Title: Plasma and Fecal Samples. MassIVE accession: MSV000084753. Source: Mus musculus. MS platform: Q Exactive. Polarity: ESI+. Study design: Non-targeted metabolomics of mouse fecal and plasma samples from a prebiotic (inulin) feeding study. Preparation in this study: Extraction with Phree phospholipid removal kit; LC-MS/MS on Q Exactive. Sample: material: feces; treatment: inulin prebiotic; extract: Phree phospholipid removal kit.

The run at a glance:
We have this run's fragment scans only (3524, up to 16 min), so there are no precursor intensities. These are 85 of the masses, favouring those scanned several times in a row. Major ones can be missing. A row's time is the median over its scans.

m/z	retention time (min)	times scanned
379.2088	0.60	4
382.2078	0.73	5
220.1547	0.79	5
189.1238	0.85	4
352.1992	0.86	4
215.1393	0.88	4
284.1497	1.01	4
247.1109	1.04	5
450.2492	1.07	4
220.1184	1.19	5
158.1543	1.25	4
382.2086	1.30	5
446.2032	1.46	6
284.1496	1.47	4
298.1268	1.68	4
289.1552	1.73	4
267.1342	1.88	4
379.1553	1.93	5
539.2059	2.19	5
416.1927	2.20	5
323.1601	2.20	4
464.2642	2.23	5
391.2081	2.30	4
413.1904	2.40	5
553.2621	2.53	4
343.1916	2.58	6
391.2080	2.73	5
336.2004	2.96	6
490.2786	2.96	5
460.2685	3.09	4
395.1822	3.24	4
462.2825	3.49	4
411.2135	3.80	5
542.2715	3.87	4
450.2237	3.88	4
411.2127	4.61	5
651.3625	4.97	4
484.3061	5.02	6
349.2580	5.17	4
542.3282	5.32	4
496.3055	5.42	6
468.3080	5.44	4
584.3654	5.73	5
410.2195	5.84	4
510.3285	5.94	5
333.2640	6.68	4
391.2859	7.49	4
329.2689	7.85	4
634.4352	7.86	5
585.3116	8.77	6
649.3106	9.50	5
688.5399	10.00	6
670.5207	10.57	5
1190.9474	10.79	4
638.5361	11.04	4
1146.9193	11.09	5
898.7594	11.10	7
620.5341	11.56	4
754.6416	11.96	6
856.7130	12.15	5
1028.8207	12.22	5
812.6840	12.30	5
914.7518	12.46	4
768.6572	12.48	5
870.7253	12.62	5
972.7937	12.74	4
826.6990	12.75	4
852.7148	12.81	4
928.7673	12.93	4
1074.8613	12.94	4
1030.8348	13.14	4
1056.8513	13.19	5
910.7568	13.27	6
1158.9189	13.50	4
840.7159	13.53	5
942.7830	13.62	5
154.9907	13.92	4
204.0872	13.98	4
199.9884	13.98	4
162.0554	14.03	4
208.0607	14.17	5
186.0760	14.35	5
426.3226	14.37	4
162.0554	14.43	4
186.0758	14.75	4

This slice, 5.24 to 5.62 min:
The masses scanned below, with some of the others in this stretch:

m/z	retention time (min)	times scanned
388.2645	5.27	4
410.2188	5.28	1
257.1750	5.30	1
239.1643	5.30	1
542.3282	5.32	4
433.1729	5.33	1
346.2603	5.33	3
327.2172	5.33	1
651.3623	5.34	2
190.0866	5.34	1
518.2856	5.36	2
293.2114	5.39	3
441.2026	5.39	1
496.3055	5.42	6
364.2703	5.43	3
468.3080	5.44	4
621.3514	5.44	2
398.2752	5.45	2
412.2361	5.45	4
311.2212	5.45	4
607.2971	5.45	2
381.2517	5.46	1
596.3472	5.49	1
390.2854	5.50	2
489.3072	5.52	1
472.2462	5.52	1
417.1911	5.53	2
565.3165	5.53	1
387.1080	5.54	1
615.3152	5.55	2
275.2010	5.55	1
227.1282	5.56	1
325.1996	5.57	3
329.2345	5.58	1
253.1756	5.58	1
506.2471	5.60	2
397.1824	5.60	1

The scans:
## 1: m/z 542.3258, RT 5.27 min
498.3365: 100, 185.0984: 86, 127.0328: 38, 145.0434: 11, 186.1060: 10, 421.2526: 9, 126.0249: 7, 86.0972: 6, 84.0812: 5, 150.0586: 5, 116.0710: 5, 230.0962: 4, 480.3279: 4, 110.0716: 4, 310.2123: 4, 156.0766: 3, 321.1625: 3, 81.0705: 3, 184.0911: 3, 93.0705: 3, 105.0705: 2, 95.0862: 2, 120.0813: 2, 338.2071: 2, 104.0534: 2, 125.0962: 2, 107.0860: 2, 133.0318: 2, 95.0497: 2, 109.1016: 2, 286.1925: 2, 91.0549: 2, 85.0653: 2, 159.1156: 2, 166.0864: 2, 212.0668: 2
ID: Mass differences fit CO2 to 498.3365. Small ions: 86.0972 C5H12N+, 84.0812 C5H10N+. Formula: undetermined. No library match.

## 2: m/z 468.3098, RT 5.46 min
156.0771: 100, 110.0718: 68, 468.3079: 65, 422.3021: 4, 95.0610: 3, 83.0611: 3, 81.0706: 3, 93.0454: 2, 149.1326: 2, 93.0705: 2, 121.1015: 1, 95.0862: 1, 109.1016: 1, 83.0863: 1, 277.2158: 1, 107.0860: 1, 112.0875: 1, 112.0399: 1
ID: Fragment formulas: 156.0771 C6H10N3O2+, 110.0718 C5H8N3+. Likely formula C24H41N3O6 ([M+H]+, ion C24H42N3O6+). Estimated probability 0.97. Class: Carboxylic acids and derivatives.

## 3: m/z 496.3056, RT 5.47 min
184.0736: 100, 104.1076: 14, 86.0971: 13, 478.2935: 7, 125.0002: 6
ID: Assigned product ions: 184.0736 C5H15NO4P+, 104.1076 C5H14NO+, 86.0971 C5H12N+. [M+H]+ of PC 15:0, C23H46NO8P. Estimated probability 0.95.

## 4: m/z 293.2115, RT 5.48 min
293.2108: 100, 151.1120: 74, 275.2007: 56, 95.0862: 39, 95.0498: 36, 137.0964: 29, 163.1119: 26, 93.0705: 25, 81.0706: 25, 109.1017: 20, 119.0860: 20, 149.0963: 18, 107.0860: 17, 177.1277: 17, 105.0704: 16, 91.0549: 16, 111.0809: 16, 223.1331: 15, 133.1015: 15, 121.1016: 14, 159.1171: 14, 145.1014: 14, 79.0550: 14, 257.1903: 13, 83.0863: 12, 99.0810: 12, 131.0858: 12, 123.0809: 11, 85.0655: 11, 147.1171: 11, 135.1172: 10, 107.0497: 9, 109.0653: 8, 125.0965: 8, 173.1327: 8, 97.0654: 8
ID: Fragments: 275.2007 C18H27O2+, 151.1120 C10H15O+. Composition C18H29O3+; not identified further. Estimated probability 1.00.

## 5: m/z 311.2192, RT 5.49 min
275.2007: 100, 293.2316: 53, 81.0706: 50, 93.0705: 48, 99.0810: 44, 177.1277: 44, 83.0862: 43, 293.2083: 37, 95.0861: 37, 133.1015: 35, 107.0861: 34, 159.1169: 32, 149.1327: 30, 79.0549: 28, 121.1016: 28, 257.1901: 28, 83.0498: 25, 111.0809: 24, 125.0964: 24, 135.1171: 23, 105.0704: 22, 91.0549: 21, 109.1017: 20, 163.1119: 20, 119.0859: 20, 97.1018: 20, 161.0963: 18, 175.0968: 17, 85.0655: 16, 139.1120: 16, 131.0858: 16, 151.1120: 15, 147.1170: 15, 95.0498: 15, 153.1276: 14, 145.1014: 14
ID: Mass differences fit H2O to 293.2083. Small ions: 99.0810 C6H11O+, 95.0861 C7H11+, 93.0705 C7H9+, 83.0862 C6H11+, 81.0706 C6H9+. Formula: undetermined. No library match.

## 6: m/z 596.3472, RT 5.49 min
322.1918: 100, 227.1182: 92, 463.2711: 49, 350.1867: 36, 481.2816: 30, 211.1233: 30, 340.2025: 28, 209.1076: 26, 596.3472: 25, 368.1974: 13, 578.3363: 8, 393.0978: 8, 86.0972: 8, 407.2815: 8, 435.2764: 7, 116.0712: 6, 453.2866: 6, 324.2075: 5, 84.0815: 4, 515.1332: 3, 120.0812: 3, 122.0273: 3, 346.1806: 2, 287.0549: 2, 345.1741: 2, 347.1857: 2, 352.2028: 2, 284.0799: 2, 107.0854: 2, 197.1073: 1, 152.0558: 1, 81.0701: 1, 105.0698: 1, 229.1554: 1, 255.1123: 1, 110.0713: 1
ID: Small ions: 116.0712 C5H10NO2+, 86.0972 C5H12N+. Formula: undetermined. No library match.

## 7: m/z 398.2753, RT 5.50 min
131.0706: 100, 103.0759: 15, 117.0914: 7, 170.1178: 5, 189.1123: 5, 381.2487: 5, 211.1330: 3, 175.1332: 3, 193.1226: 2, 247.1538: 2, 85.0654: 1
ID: Assigned product ions: 131.0706 C6H11O3+, 103.0759 C5H11O2+. Likely formula C18H36O8 ([M+NH4]+, ion C18H40NO8+). Estimated probability 0.97. Class: Organooxygen compounds.
Candidates for C18H36O8 [M+NH4]+, with the chance of each:
  0.14 CC(O)COC(C)COC(C)COC(C)COC(C)COC(C)C(=O)O (in silico)
  0.05 CC(O)COC(C)COC(C)COC(C)C(=O)OC(C)COC(C)CO
  0.81 none of these

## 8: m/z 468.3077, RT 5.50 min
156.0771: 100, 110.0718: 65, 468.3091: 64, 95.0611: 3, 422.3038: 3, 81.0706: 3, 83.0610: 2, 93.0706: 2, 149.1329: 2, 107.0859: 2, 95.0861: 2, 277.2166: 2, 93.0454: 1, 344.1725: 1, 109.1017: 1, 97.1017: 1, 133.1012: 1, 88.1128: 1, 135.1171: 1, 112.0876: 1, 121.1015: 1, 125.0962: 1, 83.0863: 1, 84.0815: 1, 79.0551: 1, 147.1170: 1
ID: Fragment formulas: 156.0771 C6H10N3O2+, 110.0718 C5H8N3+. Composition C24H42N3O6+; not identified further. Estimated probability 1.00. Class: Carboxylic acids and derivatives.

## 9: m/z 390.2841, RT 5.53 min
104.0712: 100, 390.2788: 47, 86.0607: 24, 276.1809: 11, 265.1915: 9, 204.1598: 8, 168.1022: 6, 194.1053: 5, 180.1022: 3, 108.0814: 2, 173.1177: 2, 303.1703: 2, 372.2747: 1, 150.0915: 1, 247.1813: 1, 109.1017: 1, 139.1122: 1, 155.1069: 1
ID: Ion formula probably C20H40NO6+. This scan alone may not settle the call. Estimated probability 0.54.

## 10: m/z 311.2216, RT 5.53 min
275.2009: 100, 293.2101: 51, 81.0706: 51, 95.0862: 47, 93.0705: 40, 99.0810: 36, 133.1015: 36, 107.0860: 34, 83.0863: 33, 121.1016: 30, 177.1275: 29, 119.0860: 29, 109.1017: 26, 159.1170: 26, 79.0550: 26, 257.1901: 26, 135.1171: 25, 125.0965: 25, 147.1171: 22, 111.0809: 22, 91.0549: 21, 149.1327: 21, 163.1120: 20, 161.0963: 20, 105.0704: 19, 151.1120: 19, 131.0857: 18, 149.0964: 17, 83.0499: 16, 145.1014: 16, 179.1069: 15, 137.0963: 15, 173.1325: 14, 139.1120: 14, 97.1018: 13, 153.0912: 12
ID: Composition C18H31O4+; not identified further. Estimated probability 1.00.

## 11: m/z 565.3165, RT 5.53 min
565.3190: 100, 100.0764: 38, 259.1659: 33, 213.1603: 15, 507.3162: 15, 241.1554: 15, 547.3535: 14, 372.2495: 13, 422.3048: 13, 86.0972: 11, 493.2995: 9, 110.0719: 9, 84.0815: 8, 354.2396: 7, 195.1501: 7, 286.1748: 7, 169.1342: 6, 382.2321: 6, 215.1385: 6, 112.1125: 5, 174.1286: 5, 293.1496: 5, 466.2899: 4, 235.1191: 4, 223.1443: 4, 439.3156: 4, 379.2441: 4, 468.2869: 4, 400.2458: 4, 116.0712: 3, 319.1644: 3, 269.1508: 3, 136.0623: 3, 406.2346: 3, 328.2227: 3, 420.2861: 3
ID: Small ions: 169.1342 C9H17N2O+, 112.1125 C7H14N+, 100.0764 C5H10NO+, 86.0972 C5H12N+, 84.0815 C5H10N+. Formula: undetermined. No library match.

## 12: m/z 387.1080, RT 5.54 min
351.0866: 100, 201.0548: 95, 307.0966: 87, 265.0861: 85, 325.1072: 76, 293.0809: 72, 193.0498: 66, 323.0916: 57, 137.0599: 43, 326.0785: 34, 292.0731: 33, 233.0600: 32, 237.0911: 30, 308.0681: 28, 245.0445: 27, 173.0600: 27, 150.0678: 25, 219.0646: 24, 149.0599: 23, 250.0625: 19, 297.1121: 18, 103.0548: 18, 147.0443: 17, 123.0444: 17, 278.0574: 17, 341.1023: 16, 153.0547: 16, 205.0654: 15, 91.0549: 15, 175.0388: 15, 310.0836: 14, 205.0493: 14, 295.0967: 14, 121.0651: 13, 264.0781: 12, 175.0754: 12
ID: Mass differences fit 2 H2O to 351.0866, CH2O2 to 341.1023, CH2O2 + H2O to 323.0916. Assigned ions: 351.0866 C20H15O6+, 307.0966 C19H15O4+, 265.0861 C17H13O3+, 201.0548 C12H9O3+. [M+H]+ of C20H18O8; a weak lead is DCA-CC, COc1cc(C2Oc3c(OC)cc(C=CC(=O)O)cc3C2C(=O)O)ccc1O or something close to it. Estimated probability 0.69.
Candidates for C20H18O8 [M+H]+, with the chance of each:
  0.15 DCA-CC, COc1cc(C2Oc3c(OC)cc(C=CC(=O)O)cc3C2C(=O)O)ccc1O
  0.12 COc1cc(C=C(C(=O)O)C(=Cc2ccc(O)c(OC)c2)C(=O)O)ccc1O
  0.73 none of these

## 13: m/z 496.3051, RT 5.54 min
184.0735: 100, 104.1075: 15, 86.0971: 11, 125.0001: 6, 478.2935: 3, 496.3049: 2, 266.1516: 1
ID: Fragments: 184.0735 C5H15NO4P+, 125.0001 C2H6O4P+, 104.1075 C5H14NO+, 86.0971 C5H12N+. [M+H]+ of PC 15:0, C23H46NO8P. Estimated probability 0.95.

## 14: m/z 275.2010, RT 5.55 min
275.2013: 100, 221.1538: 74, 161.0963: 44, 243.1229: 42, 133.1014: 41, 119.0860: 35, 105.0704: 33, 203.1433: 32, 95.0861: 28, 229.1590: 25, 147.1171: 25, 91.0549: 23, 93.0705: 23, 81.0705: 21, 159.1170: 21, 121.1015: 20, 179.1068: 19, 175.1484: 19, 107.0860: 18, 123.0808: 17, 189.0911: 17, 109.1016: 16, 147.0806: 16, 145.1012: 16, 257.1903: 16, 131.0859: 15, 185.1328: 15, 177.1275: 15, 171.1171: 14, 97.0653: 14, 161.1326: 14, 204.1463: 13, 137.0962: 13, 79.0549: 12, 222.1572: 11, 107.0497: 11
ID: Mass differences fit H2O to 257.1903, C2H6O to 229.1590. Assigned ions: 221.1538 C14H21O2+, 161.0963 C11H13O+, 133.1014 C10H13+, 119.0860 C9H11+. Ion formula probably C18H27O2+. Estimated probability 0.80.

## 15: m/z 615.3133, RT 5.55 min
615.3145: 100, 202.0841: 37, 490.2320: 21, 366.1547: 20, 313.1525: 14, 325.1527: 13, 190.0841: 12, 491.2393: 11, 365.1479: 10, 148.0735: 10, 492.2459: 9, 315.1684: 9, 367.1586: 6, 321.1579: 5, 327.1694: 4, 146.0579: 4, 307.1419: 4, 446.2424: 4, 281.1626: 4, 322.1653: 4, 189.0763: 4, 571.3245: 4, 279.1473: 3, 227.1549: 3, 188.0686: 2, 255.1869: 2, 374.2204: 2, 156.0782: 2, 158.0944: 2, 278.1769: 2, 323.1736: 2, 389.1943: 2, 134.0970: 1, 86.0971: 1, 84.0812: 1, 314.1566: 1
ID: Fragments: 490.2320 C26H33N3NaO5+, 202.0841 C10H13NNaO2+, 190.0841 C9H13NNaO2+, 148.0735 C7H11NNaO+. [M+Na]+ of C33H44N4O6; best candidate, uncertain: Urobilinogen, CCC1=C(C)C(Cc2[nH]c(Cc3[nH]c(CC4NC(=O)C(C)=C4CC)c(C)c3CCC(=O)O)c(CCC(=O)O)c2C)NC1=O. Estimated probability 0.64. Class: Tetrapyrroles and derivatives.
Candidates for C33H44N4O6 [M+Na]+, with the chance of each:
  0.64 Urobilinogen, CCC1=C(C)C(Cc2[nH]c(Cc3[nH]c(CC4NC(=O)C(C)=C4CC)c(C)c3CCC(=O)O)c(CCC(=O)O)c2C)NC1=O
  0.04 CCC1=C(C)C(Cc2[nH]c(Cc3[nH]c(CC4NC(=O)C(CC)=C4C)c(C)c3CCC(=O)O)c(CCC(=O)O)c2C)NC1=O
  0.32 none of these

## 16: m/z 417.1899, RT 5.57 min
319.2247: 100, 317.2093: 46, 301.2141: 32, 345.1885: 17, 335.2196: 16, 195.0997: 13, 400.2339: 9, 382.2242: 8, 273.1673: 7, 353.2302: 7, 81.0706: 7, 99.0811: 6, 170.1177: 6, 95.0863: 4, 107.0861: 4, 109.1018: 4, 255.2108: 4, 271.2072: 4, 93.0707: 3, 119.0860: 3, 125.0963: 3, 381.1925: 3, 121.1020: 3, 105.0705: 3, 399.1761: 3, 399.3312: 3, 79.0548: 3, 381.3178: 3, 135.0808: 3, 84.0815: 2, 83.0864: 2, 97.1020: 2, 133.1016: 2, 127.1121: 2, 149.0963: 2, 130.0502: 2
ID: Fragment formulas: 345.1885 C15H30NaO7+, 319.2247 C18H32NaO3+. Likely formula C18H34O7S ([M+Na]+, ion C18H34NaO7S+). Estimated probability 0.76.
Candidates for C18H34O7S [M+Na]+, with the chance of each:
  0.05 8-(3-octyloxiran-2-yl)-8-sulfooctaneperoxoic acid, CCCCCCCCC1OC1C(CCCCCCC(=O)OO)S(=O)(=O)O
  0.04 8-[3-(1-sulfooctyl)oxiran-2-yl]octaneperoxoic acid, CCCCCCCC(C1OC1CCCCCCCC(=O)OO)S(=O)(=O)O
  0.03 10-hydroxy-11-(3-pentyloxiran-2-yl)-9-sulfoundecanoic acid, CCCCCC1OC1CC(O)C(CCCCCCCC(=O)O)S(=O)(=O)O
  0.03 CCCCCC(O)C=CC(O)C(CCCCCCCC(=O)O)S(=O)(=O)O (in silico)
  0.85 none of these

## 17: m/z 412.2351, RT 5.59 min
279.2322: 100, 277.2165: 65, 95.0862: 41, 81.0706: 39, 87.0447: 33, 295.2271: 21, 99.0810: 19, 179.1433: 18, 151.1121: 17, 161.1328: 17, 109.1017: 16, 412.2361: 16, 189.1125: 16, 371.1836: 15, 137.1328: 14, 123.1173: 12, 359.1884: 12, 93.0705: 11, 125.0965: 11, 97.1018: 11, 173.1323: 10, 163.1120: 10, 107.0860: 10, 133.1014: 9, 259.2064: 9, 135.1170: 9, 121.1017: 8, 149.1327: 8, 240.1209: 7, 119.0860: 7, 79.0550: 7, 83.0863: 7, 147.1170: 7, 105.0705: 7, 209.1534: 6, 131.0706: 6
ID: Elutes with scan 16, and the two masses fit one molecule, C18H34O7S, as [M+Na]+ there and [M+NH4]+ here. That would make the ion C18H38NO7S+.

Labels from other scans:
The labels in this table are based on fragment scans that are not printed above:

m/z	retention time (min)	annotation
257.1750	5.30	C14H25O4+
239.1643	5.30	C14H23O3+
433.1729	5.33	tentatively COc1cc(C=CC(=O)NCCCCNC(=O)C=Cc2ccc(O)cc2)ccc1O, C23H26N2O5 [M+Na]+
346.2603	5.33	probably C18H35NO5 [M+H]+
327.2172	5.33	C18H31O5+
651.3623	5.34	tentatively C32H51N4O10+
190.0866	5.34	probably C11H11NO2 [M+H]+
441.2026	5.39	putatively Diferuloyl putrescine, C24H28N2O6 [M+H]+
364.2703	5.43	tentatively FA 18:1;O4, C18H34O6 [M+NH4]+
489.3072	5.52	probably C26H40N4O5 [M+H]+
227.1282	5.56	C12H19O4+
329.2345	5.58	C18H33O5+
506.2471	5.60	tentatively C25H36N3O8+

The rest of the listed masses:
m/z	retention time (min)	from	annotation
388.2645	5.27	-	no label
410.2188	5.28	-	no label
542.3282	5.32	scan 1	no label
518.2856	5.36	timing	probably [M+Na]+ of the molecule that gives 496.3055 (PC 15:0)
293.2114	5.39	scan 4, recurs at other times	C18H29O3+ (perhaps background, or a peak's tail)
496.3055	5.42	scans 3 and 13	PC 15:0, C23H46NO8P [M+H]+
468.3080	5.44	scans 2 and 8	probably C24H41N3O6 [M+H]+
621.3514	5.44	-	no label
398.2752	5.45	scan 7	probably C18H36O8 [M+NH4]+
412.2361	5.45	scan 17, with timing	probably [M+NH4]+ of the molecule that gives 417.1911 (C18H34O7S)
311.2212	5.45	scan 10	C18H31O4+
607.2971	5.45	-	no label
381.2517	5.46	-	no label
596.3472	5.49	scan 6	no label
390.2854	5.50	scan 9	tentatively C20H40NO6+
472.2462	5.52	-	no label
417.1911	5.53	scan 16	probably C18H34O7S [M+Na]+
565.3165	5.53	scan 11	no label
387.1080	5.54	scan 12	tentatively DCA-CC or an isomer, C20H18O8 [M+H]+
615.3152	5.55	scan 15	tentatively Urobilinogen, C33H44N4O6 [M+Na]+
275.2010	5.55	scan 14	tentatively C18H27O2+
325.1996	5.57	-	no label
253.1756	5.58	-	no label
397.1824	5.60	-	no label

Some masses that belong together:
- At 5.42 min, 2 masses probably come from one molecule, PC 15:0 (C23H46NO8P): 496.3055 [M+H]+ and 518.2856 [M+Na]+.
- At 5.53 min, 2 masses probably come from one molecule, C18H34O7S: 417.1911 [M+Na]+ and 412.2361 [M+NH4]+.